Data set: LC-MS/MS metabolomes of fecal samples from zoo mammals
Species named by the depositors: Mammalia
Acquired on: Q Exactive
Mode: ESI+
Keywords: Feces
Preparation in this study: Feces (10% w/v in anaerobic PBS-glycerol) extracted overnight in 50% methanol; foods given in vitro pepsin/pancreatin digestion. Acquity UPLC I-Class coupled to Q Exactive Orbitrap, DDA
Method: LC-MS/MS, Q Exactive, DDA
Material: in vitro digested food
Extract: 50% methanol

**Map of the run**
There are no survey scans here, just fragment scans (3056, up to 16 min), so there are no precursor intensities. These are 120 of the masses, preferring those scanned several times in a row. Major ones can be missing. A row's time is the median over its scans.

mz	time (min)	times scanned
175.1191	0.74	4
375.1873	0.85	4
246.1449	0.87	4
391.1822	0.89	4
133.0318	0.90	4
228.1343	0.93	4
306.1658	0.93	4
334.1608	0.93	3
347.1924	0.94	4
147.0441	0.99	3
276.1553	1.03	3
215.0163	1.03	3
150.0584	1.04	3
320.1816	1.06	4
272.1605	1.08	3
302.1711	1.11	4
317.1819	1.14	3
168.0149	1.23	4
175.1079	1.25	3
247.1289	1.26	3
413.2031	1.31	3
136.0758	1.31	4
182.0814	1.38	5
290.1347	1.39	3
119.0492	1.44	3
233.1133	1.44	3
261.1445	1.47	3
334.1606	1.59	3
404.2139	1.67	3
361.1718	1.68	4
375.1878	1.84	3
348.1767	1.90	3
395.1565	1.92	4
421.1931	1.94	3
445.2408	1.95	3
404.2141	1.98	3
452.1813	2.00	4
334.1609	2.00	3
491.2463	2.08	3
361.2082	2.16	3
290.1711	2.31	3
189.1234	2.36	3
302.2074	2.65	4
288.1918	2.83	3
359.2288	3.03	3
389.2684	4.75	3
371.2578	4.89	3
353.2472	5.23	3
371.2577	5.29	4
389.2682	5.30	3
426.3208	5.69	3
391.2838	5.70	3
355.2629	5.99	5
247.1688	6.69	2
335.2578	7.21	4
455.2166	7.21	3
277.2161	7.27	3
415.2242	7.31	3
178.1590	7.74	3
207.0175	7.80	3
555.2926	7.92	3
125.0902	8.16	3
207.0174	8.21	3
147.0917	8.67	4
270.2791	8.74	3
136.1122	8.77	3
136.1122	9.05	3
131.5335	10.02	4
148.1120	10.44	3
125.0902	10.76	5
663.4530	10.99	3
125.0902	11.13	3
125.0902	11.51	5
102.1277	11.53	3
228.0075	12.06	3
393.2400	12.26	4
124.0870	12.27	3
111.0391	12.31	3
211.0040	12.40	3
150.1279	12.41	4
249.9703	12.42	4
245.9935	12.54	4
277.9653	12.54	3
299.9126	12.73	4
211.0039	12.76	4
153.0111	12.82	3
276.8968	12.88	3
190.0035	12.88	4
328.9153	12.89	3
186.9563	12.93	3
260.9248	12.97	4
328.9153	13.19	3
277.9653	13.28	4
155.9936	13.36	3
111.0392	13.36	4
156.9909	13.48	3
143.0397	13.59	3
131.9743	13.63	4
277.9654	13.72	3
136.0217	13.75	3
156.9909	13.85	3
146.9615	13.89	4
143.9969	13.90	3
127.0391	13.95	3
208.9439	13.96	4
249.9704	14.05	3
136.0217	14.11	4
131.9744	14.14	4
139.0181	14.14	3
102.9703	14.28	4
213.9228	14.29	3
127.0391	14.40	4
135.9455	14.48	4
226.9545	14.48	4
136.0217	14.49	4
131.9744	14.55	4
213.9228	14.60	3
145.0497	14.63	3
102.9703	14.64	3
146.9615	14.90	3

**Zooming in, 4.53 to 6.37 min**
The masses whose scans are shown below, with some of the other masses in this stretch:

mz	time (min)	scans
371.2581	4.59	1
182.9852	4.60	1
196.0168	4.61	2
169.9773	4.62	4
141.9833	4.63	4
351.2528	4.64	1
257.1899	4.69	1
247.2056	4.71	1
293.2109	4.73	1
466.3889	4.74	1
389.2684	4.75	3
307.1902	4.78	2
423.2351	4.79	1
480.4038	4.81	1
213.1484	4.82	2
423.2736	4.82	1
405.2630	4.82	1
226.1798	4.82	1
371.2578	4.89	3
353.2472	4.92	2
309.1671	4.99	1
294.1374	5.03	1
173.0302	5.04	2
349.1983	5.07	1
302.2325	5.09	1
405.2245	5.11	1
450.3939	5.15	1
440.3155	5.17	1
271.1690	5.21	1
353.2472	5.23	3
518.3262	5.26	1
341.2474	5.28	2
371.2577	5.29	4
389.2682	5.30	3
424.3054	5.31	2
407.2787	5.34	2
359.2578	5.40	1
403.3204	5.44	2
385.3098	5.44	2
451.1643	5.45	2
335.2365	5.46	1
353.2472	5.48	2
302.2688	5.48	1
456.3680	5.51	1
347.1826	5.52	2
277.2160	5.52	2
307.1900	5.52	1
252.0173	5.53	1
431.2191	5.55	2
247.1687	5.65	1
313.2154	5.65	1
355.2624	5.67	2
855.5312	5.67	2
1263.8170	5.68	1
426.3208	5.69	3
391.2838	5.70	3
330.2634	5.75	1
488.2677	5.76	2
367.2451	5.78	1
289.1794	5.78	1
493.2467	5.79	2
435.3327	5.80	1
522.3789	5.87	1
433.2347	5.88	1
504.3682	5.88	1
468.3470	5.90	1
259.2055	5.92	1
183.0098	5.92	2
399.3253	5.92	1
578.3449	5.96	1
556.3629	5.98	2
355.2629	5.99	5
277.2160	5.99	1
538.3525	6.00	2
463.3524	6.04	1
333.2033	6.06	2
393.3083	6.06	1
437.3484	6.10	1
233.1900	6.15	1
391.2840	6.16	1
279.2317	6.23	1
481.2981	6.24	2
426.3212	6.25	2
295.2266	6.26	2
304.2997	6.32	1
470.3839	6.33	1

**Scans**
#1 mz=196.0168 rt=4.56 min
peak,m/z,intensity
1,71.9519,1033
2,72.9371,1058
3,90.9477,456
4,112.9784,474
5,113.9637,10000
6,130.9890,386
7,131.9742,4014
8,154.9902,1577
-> Likely inorganic or metal-containing ion.

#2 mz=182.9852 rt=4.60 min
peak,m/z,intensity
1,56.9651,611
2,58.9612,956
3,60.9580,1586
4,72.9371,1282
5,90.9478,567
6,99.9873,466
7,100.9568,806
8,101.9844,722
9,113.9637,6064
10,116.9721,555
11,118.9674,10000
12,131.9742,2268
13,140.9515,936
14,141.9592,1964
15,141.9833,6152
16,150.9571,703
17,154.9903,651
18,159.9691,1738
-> Likely inorganic or metal-containing ion.

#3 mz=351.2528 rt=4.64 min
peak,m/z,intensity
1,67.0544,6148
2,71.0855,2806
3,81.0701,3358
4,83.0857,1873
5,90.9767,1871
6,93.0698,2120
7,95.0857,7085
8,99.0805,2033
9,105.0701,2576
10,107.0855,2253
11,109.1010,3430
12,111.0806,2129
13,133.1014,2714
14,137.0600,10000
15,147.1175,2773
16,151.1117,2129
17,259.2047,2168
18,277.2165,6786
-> Ion formula C21H35O4+; adduct and structure open.

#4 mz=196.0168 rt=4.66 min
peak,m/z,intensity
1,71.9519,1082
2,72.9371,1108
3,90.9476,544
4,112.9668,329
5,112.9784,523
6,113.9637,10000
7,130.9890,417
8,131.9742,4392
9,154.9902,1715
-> Likely inorganic or metal-containing ion.

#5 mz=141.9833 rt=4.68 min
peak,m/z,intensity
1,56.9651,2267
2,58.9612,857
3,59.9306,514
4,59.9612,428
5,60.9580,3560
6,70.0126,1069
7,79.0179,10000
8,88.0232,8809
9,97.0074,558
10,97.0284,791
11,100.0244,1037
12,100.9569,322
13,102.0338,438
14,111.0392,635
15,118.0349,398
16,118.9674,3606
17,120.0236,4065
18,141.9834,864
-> Small ions: 79.0179 C5H3O+. No formula scored well. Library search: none.

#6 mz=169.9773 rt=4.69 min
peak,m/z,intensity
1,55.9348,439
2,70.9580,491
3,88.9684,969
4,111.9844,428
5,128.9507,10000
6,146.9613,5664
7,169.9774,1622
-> Likely inorganic or metal-containing ion.

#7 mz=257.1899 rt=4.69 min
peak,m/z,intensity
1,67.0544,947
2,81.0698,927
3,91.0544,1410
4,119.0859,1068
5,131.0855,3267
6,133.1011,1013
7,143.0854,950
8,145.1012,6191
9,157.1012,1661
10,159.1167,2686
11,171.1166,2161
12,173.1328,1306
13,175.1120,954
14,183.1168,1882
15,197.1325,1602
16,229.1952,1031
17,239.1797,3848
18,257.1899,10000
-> Ion formula C18H25O+; adduct and structure open.

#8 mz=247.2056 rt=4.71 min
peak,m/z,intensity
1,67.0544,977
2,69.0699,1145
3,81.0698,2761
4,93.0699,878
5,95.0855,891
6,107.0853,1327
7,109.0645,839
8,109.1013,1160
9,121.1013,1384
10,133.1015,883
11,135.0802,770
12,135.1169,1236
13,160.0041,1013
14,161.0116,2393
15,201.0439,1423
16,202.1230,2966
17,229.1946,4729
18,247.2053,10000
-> Ion formula C17H27O+; adduct and structure open.

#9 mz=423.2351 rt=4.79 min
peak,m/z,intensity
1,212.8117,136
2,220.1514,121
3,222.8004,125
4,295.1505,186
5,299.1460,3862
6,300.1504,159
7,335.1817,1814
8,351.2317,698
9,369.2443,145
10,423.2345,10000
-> Ion formula probably C21H36NaO7+.

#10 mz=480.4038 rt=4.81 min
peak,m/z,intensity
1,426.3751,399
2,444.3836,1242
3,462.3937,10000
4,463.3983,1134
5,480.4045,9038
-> Ion formula probably C29H54NO4+.

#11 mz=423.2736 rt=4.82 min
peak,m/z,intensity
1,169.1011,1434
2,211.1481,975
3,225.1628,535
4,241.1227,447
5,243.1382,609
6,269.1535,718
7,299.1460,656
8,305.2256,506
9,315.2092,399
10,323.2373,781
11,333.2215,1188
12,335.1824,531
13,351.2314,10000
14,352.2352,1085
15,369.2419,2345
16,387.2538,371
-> Ion C24H39O6+, likely [M+H]+ of C24H38O6; structure open. Class: Steroids and steroid derivatives.
Structure candidates for C24H38O6 [M+H]+, most likely first:
  CC(CCC(=O)O)C1CCC2C3C(O)CC4CC(O)CCC4(C)C3C(=O)C(O)C12C: 0.15
  CC(CCC(=O)O)C1CCC2C3C(=O)C(O)C4CC(O)CCC4(C)C3CC(O)C12C: 0.06
  other: 0.79

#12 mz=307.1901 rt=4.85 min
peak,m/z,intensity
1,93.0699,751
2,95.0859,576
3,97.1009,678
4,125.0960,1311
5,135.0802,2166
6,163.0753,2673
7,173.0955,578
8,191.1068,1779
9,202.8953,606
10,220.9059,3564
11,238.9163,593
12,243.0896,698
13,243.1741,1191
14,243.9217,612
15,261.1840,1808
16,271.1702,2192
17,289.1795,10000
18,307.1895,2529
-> Ion formula C18H27O4+; adduct and structure open.

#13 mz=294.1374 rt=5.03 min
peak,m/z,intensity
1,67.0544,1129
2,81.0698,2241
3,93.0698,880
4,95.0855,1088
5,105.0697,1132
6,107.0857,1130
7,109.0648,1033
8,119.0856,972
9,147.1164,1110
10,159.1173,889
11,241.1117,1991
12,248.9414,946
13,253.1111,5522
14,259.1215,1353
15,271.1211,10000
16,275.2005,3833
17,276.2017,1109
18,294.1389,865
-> Small ions: 147.1164 C11H15+, 107.0857 C8H11+, 105.0697 C8H9+, 81.0698 C6H9+, 67.0544 C5H7+. No formula scored well. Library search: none.

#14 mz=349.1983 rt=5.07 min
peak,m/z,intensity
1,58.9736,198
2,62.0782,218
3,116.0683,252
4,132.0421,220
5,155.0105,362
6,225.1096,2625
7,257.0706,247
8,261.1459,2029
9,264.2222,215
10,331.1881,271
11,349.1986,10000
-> Ion C18H30NaO5+, likely [M+Na]+ of C18H30O5; structure open.
Structure candidates for C18H30O5 [M+Na]+, most likely first:
  CCC(O)C1CC(C=CC=CCCCCCCCC(=O)O)OO1: 0.09
  other: 0.91

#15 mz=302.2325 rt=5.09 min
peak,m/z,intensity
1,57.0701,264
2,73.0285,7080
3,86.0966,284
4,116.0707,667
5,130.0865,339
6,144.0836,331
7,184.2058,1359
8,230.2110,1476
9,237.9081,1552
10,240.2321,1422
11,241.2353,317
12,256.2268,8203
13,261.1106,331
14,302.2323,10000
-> Ion formula probably C16H32NO4+.

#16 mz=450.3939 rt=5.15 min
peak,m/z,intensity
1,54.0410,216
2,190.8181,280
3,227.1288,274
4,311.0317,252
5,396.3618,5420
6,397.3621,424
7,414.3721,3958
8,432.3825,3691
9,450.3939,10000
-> Ion C28H52NO3+, likely [M+H]+ of C28H51NO3; structure open. Class: Steroids and steroid derivatives.

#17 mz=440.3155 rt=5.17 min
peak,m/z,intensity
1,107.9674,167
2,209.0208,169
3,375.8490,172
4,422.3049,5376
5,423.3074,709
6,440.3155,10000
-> Ion formula C28H42NO3+; adduct and structure open.

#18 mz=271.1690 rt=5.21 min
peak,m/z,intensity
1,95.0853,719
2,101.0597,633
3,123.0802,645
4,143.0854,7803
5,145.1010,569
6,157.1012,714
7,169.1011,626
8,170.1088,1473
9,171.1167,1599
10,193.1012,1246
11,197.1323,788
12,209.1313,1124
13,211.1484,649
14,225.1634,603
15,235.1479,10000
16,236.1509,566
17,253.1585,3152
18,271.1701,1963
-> Ion formula C18H23O2+; adduct and structure open.

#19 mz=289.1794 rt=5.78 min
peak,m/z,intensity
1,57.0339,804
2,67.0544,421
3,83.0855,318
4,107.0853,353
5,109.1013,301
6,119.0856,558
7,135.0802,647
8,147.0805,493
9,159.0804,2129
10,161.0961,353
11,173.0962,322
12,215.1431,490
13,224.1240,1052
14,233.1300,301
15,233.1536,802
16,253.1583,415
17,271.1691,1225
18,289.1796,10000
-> Ion formula C18H25O3+; adduct and structure open.

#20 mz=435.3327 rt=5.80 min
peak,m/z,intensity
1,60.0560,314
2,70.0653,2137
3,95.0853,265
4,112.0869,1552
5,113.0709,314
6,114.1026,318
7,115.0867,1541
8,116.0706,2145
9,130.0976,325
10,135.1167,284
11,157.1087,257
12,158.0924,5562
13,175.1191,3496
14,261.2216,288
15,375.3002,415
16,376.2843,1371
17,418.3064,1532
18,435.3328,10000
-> Ion C24H43N4O3+, likely [M+H]+ of C24H42N4O3; structure open. Class: Carboxylic acids and derivatives.

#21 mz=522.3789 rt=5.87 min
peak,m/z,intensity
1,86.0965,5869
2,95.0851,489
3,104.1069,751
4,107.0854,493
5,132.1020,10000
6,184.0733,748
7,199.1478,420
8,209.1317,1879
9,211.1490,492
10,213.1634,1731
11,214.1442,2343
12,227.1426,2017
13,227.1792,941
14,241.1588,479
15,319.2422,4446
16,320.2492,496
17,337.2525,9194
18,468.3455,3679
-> [M+H]+ of C30H51NO6: Leucocholic acid, CC(C)CC(NC(=O)CCC(C)C1CCC2C3C(O)CC4CC(O)CCC4(C)C3CC(O)C12C)C(=O)O, or an isomer much like it. Class: Steroids and steroid derivatives.
Structure candidates for C30H51NO6 [M+H]+, most likely first:
  Leucocholic acid, CC(C)CC(NC(=O)CCC(C)C1CCC2C3C(O)CC4CC(O)CCC4(C)C3CC(O)C12C)C(=O)O: 0.08
  Ile-CA, CCC(C)C(NC(=O)CCC(C)C1CCC2C3C(O)CC4CC(O)CCC4(C)C3CC(O)C12C)C(=O)O: 0.06
  CC(CCC(=O)NCCCCCC(=O)O)C1CCC2C3C(O)CC4CC(O)CCC4(C)C3CC(O)C12C: 0.06
  CCC(C)C(NC(=O)CCC(C)C1CCC2C3CC(O)C4CC(O)CCC4(C)C3CC(O)C12C)C(=O)O: 0.03
  COC(=O)C(NC(=O)CCC(C)C1CCC2C3C(O)CC4CC(O)CCC4(C)C3CC(O)C12C)C(C)C: 0.03
  other: 0.74

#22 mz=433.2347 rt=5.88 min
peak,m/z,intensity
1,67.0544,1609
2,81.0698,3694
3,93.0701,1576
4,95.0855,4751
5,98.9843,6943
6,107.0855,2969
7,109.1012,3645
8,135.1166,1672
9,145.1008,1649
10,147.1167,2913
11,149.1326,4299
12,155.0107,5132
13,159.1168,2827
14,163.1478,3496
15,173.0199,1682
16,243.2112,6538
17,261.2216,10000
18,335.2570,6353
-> Mass differences fit H3PO4 to 335.2570. Ion C21H38O7P+, likely [M+H]+ of C21H37O7P; structure open.

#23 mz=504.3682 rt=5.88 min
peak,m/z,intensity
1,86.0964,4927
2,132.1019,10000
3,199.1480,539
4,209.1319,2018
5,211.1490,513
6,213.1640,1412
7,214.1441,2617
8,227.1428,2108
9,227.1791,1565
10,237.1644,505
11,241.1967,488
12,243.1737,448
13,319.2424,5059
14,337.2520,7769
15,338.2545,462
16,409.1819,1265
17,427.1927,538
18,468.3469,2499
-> Appears at about the same time as scan 21, and the two masses fit one molecule, C30H51NO6, as [M+H]+ there and [M+H-H2O]+ here. That would make the ion C30H50NO5+.

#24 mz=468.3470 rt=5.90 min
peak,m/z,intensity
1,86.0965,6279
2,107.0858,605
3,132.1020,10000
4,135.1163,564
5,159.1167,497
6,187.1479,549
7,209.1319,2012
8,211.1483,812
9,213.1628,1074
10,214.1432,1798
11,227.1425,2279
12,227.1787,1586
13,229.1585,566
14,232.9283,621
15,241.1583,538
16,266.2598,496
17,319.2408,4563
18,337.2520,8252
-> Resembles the [M+H-2H2O]+ spectrum of Ile-DCA (CCC(C)C(NC(=O)CCC(C)C1CCC2C3CCC4CC(O)CCC4(C)C3CC(O)C12C)C(=O)O, m/z 470.3629); the precursor differs by -H2. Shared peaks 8, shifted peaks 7. Ion formula C30H46NO3+. The scaffold is a hypothesis.

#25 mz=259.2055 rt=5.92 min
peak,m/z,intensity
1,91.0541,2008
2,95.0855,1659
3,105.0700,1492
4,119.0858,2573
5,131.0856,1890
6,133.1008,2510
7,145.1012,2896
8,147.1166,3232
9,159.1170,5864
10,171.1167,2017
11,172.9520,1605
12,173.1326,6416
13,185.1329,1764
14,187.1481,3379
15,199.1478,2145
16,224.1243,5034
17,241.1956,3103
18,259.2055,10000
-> Ion formula C18H27O+; adduct and structure open.

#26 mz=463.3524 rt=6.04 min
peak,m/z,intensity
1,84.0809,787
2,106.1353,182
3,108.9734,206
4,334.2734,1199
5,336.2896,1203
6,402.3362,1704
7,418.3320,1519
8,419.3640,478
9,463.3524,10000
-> Ion formula probably C27H47N2O4+.

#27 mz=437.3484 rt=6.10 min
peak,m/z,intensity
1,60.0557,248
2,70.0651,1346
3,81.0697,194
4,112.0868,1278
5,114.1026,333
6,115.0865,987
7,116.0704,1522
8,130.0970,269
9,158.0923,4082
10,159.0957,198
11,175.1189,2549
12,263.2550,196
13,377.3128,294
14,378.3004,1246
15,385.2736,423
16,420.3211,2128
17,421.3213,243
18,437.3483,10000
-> Ion C24H45N4O3+, likely [M+H]+ of C24H44N4O3; structure open. Class: Carboxylic acids and derivatives.

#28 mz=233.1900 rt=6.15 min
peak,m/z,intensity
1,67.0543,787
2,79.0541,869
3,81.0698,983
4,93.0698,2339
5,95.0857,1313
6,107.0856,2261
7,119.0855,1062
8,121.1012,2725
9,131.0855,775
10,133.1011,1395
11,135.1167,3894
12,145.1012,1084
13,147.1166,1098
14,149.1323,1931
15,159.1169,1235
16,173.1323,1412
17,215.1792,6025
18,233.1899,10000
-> Ion formula C16H25O+; adduct and structure open.

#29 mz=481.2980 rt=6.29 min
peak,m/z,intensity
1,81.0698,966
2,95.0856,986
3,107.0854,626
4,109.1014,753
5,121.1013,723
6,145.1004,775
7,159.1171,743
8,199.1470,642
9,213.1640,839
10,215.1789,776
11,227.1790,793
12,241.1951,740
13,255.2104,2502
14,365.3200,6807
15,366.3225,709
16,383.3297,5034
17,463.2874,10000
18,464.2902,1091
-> Ion C27H45O5S+, likely [M+H-2H2O]+ of C27H48O7S; structure open. Class: Steroids and steroid derivatives.
Structure candidates for C27H48O7S [M+H-2H2O]+, most likely first:
  CC(CCCC(C)C1CCC2C3C(O)CC4CC(O)CCC4(C)C3CC(O)C12C)COS(=O)(=O)O (in silico): 0.10
  other: 0.90

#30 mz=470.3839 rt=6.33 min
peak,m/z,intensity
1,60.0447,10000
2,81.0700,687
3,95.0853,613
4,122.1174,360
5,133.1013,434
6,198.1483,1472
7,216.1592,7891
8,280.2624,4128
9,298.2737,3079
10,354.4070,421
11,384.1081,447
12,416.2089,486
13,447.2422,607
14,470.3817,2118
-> Ion formula probably C27H52NO5+.

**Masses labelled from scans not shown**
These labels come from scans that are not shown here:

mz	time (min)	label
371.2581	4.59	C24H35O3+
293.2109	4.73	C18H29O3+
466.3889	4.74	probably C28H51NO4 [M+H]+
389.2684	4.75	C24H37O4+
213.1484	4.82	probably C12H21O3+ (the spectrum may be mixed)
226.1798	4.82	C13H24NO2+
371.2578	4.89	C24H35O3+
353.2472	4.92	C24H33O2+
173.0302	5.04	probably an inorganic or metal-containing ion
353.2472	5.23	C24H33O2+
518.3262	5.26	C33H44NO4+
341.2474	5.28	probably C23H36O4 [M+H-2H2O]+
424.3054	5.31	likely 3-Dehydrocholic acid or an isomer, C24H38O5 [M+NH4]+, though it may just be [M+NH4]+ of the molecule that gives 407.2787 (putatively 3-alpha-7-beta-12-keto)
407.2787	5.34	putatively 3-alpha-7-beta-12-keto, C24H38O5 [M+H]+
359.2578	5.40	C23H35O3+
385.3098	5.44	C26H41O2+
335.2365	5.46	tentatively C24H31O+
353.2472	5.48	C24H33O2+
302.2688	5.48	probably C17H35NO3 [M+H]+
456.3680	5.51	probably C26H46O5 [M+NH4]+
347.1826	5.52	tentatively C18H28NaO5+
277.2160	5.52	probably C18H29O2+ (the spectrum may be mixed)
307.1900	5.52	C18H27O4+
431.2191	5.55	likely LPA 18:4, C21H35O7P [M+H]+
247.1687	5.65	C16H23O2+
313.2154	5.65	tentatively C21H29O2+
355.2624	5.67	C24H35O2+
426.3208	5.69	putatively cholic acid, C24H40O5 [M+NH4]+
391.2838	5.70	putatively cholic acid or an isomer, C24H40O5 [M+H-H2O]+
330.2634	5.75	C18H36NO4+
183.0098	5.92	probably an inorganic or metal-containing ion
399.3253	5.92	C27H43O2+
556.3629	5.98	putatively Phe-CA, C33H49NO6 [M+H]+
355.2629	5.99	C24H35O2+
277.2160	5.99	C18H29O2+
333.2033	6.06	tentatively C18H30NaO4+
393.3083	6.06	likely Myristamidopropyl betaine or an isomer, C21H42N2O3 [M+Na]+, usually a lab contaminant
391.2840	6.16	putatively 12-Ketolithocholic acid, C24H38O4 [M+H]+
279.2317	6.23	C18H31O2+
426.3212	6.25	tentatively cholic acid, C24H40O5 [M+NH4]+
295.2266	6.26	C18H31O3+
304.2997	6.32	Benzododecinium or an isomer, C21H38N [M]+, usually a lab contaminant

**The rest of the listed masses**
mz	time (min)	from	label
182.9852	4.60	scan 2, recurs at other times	probably an inorganic or metal-containing ion (perhaps background, or a peak's tail)
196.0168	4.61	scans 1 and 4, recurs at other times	probably an inorganic or metal-containing ion (perhaps background, or a peak's tail)
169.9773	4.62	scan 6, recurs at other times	probably an inorganic or metal-containing ion (perhaps background, or a peak's tail)
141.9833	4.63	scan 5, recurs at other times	unlabelled (perhaps background, or a peak's tail)
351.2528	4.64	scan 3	C21H35O4+
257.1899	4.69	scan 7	C18H25O+
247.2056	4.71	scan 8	C17H27O+
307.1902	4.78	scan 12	C18H27O4+
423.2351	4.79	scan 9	tentatively C21H36NaO7+
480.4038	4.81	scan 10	tentatively C29H54NO4+
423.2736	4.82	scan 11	probably C24H38O6 [M+H]+
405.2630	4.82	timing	probably [M+H-H2O]+ of the molecule that gives 423.2736 (C24H38O6)
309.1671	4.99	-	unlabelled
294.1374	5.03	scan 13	unlabelled
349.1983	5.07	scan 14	probably C18H30O5 [M+Na]+
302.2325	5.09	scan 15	tentatively C16H32NO4+
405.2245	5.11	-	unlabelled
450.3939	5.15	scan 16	probably C28H51NO3 [M+H]+
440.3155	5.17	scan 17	C28H42NO3+
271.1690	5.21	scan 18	C18H23O2+
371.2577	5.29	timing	probably [M+H-2H2O]+ of the molecule that gives 407.2787 (putatively 3-alpha-7-beta-12-keto)
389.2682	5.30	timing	probably [M+H-H2O]+ of the molecule that gives 407.2787 (putatively 3-alpha-7-beta-12-keto)
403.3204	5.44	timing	probably [M+H-2H2O]+ of the molecule that gives 456.3680 (C26H46O5)
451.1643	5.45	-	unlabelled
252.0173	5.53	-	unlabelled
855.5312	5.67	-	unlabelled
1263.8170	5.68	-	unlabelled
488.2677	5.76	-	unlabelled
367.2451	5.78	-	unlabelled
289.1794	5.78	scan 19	C18H25O3+
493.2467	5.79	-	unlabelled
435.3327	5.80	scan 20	probably C24H42N4O3 [M+H]+
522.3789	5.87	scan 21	Leucocholic acid or an isomer, C30H51NO6 [M+H]+
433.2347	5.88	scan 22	probably C21H37O7P [M+H]+
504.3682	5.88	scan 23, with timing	probably [M+H-H2O]+ of the molecule that gives 522.3789 (Leucocholic acid or an isomer)
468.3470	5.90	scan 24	C30H46NO3+
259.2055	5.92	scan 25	C18H27O+
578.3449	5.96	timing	probably [M+Na]+ of the molecule that gives 556.3629 (putatively Phe-CA)
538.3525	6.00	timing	probably [M+H-H2O]+ of the molecule that gives 556.3629 (putatively Phe-CA)
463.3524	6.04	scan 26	tentatively C27H47N2O4+
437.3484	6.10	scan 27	probably C24H44N4O3 [M+H]+
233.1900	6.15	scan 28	C16H25O+
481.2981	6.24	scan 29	probably C27H48O7S [M+H-2H2O]+
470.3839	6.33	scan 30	tentatively C27H52NO5+

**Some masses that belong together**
- At 4.82 min, 2 masses probably come from one molecule, C24H38O6: 423.2736 [M+H]+ and 405.2630 [M+H-H2O]+.
- At 5.34 min, 3 masses probably come from one molecule, putatively 3-alpha-7-beta-12-keto (C24H38O5): 407.2787 [M+H]+, 389.2682 [M+H-H2O]+ and 371.2577 [M+H-2H2O]+.
- At 5.51 min, 2 masses probably come from one molecule, C26H46O5: 456.3680 [M+NH4]+ and 403.3204 [M+H-2H2O]+.
- At 5.87 min, 2 masses probably come from one molecule, Leucocholic acid or an isomer (C30H51NO6): 522.3789 [M+H]+ and 504.3682 [M+H-H2O]+.
- At 5.98 min, 3 masses probably come from one molecule, putatively Phe-CA (C33H49NO6): 556.3629 [M+H]+, 578.3449 [M+Na]+ and 538.3525 [M+H-H2O]+.